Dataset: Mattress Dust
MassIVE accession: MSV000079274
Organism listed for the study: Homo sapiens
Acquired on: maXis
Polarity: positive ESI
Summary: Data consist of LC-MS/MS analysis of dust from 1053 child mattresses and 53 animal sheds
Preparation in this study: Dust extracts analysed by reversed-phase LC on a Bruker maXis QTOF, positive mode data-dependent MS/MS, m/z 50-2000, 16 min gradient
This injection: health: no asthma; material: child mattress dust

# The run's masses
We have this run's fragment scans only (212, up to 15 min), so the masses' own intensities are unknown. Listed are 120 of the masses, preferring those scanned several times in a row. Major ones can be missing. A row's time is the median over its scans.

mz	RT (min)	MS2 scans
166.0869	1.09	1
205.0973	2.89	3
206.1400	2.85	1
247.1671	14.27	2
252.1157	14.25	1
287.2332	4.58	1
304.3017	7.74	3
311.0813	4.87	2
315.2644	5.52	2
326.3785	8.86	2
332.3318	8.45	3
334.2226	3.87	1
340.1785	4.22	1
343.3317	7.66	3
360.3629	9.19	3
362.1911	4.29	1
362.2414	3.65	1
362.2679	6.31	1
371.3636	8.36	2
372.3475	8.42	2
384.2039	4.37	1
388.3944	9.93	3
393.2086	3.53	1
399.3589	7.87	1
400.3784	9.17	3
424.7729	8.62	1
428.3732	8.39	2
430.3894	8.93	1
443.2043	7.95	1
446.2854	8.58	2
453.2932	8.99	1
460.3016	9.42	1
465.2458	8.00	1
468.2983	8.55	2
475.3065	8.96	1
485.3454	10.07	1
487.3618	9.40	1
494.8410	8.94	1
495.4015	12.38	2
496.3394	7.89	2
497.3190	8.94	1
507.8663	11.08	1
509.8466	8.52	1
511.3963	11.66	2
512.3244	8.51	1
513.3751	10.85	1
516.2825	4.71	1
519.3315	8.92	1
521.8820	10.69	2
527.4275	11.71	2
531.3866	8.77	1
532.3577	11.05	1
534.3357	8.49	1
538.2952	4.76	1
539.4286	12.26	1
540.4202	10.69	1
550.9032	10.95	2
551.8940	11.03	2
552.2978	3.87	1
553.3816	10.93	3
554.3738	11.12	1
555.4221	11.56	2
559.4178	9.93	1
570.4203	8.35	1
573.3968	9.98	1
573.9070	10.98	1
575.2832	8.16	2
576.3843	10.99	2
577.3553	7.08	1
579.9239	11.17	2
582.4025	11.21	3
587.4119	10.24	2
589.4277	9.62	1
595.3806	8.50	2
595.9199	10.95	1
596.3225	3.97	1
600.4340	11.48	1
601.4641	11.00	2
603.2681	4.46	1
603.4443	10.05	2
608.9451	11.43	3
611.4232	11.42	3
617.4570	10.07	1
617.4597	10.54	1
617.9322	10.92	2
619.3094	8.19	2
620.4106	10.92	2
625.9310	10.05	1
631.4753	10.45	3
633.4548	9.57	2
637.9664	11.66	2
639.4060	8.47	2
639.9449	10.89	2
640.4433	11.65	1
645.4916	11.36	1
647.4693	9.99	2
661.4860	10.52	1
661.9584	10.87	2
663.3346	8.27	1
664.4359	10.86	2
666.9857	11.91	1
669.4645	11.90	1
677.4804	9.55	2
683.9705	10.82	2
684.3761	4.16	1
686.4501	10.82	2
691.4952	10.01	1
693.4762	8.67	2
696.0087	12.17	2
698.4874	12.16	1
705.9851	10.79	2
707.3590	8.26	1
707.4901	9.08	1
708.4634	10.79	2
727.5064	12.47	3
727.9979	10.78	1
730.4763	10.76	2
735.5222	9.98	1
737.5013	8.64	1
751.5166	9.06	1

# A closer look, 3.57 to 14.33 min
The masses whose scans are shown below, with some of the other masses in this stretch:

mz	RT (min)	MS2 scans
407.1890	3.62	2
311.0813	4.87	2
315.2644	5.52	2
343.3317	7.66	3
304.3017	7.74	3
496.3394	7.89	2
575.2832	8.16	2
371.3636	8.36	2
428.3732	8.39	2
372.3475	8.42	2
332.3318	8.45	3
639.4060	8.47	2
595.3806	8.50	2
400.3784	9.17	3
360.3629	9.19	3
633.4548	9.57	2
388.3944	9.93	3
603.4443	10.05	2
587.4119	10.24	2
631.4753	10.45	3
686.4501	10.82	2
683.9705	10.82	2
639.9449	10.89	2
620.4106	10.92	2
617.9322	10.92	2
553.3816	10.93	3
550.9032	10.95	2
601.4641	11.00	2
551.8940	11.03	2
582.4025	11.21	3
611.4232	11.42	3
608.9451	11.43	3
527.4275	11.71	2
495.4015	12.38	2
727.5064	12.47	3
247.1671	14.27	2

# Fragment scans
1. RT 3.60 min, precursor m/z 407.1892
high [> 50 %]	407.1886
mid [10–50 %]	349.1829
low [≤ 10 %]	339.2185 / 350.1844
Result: Ion formula probably C16H32NaO10+.

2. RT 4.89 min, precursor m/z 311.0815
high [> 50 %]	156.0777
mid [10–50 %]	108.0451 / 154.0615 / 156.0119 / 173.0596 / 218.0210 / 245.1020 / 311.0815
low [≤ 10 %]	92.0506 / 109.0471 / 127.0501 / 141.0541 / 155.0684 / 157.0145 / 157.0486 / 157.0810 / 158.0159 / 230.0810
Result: [M+H]+ of C12H14N4O4S, probably Sulfadimethoxine, COc1cc(NS(=O)(=O)c2ccc(N)cc2)nc(OC)n1.
Candidates for C12H14N4O4S [M+H]+, with the chance of each: Sulfadimethoxine, COc1cc(NS(=O)(=O)c2ccc(N)cc2)nc(OC)n1: 79% | sulphamoprine, COc1cc(OC)nc(NS(=O)(=O)c2ccc(N)cc2)n1: 9% | Sulfadoxine, COc1ncnc(NS(=O)(=O)c2ccc(N)cc2)c1OC: 5% | none of these: 7%
Annotated peaks: 311.0815 = C12H15N4O4S+ precursor | 245.1020 = C12H13N4O2+ | 156.0777 = C6H10N3O2+ | 156.0119 = C6H6NO2S+ | 154.0615 = C6H8N3O2+ | 141.0541 = C7H9O3+ | 127.0501 = C5H7N2O2+ | 108.0451 = C6H6NO+ | 92.0506 = C6H6N+

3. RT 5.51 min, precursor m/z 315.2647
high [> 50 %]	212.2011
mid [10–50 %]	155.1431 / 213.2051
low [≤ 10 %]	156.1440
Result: Tentatively 2-[3-(decanoylamino)propyl-dimethylazaniumyl]acetate, CCCCCCCCCC(=O)NCCC[N+](C)(C)CC(=O)[O-] (C17H34N2O3, [M+H]+).
Candidates for C17H34N2O3 [M+H]+, with the chance of each: 2-[3-(decanoylamino)propyl-dimethylazaniumyl]acetate, CCCCCCCCCC(=O)NCCC[N+](C)(C)CC(=O)[O-]: 54% | none of these: 46%
Annotated peaks: 212.2011 = C13H26NO+ | 155.1431 = C10H19O+

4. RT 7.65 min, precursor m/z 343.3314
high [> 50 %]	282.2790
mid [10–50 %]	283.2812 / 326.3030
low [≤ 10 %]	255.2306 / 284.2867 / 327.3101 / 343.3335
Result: C20H43N2O2+; most likely C20H42N2O2 as [M+H]+. No structure assigned.
Annotated peaks: 343.3335 = C20H43N2O2+ precursor | 326.3030 = C20H40NO2+ | 282.2790 = C18H36NO+

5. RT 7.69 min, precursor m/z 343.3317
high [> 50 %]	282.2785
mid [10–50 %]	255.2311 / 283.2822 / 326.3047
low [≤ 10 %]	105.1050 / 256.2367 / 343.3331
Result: C20H43N2O2+; most likely C20H42N2O2 as [M+H]+. No structure assigned.
Annotated peaks: 343.3331 = C20H43N2O2+ precursor | 326.3047 = C20H40NO2+ | 282.2785 = C18H36NO+ | 255.2311 = C16H31O2+

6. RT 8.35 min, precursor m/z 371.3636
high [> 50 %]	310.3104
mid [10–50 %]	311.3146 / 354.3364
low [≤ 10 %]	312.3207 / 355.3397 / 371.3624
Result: C22H47N2O2+; most likely C22H46N2O2 as [M+H]+. No structure assigned.
Annotated peaks: 371.3624 = C22H47N2O2+ precursor | 354.3364 = C22H44NO2+ | 310.3104 = C20H40NO+

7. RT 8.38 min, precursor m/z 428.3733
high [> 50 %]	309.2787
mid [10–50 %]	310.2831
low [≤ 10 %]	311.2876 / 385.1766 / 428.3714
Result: [M]+ of C25H50NO4; a weak lead is CCCCCCCCC=CCCCCCCCC(=O)OCC[N+](C)(CCO)CCO or something close to it.
Annotated peaks: 428.3714 = C25H50NO4+ precursor | 309.2787 = C20H37O2+

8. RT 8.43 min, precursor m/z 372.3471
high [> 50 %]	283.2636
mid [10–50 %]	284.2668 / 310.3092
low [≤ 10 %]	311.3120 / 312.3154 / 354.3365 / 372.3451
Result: C22H46NO3+; most likely C22H45NO3 as [M+H]+. No structure assigned.
Candidates for C22H46NO3 [M]+, with the chance of each: 2-hexadecanoyloxyethyl-(2-hydroxyethyl)-dimethylazanium, CCCCCCCCCCCCCCCC(=O)OCC[N+](C)(C)CCO: 11% | none of these: 89%
Annotated peaks: 372.3451 = C22H46NO3+ precursor | 354.3365 = C22H44NO2+ | 310.3092 = C20H40NO+ | 283.2636 = C18H35O2+

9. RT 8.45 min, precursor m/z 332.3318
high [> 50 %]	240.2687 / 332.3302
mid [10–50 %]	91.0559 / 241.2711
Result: [M]+ of C23H42N; a weak lead is Benzyl-dimethyl-tetradecylammonium, CCCCCCCCCCCCCC[N+](C)(C)Cc1ccccc1 or something close to it.
Candidates, with the chance of each: Benzyl-dimethyl-tetradecylammonium, CCCCCCCCCCCCCC[N+](C)(C)Cc1ccccc1 as [M]+: 36% | N-benzylhexadecan-1-amine, CCCCCCCCCCCCCCCCNCc1ccccc1 as [M+H]+: 3% | none of these: 61%
Annotated peaks: 332.3302 = C23H42N+ precursor | 240.2687 = C16H34N+ | 91.0559 = C7H7+

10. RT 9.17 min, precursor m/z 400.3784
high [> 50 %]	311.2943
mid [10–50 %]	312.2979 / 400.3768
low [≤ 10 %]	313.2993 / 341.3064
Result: [M]+ of C24H50NO3; a weak lead is 2-hydroxyethyl-dimethyl-(2-octadecanoyloxyethyl)azanium, CCCCCCCCCCCCCCCCCC(=O)OCC[N+](C)(C)CCO or something close to it.
Annotated peaks: 400.3768 = C24H50NO3+ precursor | 311.2943 = C20H39O2+

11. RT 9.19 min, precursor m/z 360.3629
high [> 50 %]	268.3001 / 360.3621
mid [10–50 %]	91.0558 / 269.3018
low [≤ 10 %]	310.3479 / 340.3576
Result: Likely Cetalkonium, CCCCCCCCCCCCCCCC[N+](C)(C)Cc1ccccc1 or a close isomer (C25H46N, [M]+).
Annotated peaks: 360.3621 = C25H46N+ precursor | 268.3001 = C18H38N+ | 91.0558 = C7H7+

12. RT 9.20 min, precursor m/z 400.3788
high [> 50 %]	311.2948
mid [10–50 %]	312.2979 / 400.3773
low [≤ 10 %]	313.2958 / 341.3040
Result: [M]+ of C24H50NO3; a weak lead is 2-hydroxyethyl-dimethyl-(2-octadecanoyloxyethyl)azanium, CCCCCCCCCCCCCCCCCC(=O)OCC[N+](C)(C)CCO or something close to it.
Annotated peaks: 400.3773 = C24H50NO3+ precursor | 311.2948 = C20H39O2+

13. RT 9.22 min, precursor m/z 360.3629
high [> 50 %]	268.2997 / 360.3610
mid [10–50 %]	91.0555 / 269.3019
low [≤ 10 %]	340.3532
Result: Likely Cetalkonium, CCCCCCCCCCCCCCCC[N+](C)(C)Cc1ccccc1 or a close isomer (C25H46N, [M]+).
Annotated peaks: 360.3610 = C25H46N+ precursor | 268.2997 = C18H38N+ | 91.0555 = C7H7+

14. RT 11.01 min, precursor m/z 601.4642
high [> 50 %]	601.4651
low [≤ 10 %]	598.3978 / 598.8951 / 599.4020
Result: Composition C32H66NaO8+; not identified further. Another ion of the same compound would help confirm this.

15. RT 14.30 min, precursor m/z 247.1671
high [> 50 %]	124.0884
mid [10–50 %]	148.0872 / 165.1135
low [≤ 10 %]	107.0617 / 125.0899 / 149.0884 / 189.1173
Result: Ion formula probably C12H19N6+.
Annotated peaks: 165.1135 = C8H13N4+ | 148.0872 = C8H10N3+ | 124.0884 = C6H10N3+ | 107.0617 = C6H7N2+

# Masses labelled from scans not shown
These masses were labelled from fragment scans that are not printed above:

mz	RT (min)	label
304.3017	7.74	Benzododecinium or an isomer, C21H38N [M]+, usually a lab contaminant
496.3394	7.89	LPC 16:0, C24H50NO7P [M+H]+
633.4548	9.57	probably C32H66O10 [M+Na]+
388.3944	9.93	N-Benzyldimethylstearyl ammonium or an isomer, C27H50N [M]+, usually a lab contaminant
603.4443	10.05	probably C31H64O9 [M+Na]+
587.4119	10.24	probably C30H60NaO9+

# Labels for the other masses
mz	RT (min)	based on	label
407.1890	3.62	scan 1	tentatively C16H32NaO10+
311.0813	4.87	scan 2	likely Sulfadimethoxine, C12H14N4O4S [M+H]+, often an added standard
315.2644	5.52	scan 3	tentatively 2-[3-(decanoylamino)propyl-dimethylazaniumyl]acetate, C17H34N2O3 [M+H]+, usually a lab contaminant
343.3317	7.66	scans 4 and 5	probably C20H42N2O2 [M+H]+
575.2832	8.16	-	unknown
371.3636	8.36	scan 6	probably C22H46N2O2 [M+H]+
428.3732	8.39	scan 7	tentatively CCCCCCCCC=CCCCCCCCC(=O)OCC[N+](C)(CCO)CCO or an isomer, C25H50NO4 [M]+, usually a lab contaminant
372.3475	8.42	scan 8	probably C22H45NO3 [M+H]+
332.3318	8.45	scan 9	tentatively Benzyl-dimethyl-tetradecylammonium or an isomer, C23H42N [M]+, usually a lab contaminant
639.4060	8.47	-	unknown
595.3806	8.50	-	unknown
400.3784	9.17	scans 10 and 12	tentatively 2-hydroxyethyl-dimethyl-(2-octadecanoyloxyethyl)azanium or an isomer, C24H50NO3 [M]+, usually a lab contaminant
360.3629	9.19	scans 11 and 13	likely Cetalkonium or an isomer, C25H46N [M]+, usually a lab contaminant
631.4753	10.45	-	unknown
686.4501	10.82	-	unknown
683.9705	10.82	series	probably an ethoxylated polymer, in a series with steps of C2H4O
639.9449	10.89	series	probably an ethoxylated polymer, in a series with steps of C2H4O
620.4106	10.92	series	probably an ethoxylated polymer, in a series with steps of C2H4O
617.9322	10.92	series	probably an ethoxylated polymer, in a series with steps of C2H4O
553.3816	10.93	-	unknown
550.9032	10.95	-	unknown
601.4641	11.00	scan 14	probably C32H66NaO8+
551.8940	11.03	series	probably an ethoxylated polymer, in a series with steps of C2H4O
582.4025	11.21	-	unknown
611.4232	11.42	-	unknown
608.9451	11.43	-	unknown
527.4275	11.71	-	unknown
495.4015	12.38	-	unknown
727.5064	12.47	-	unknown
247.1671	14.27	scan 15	tentatively C12H19N6+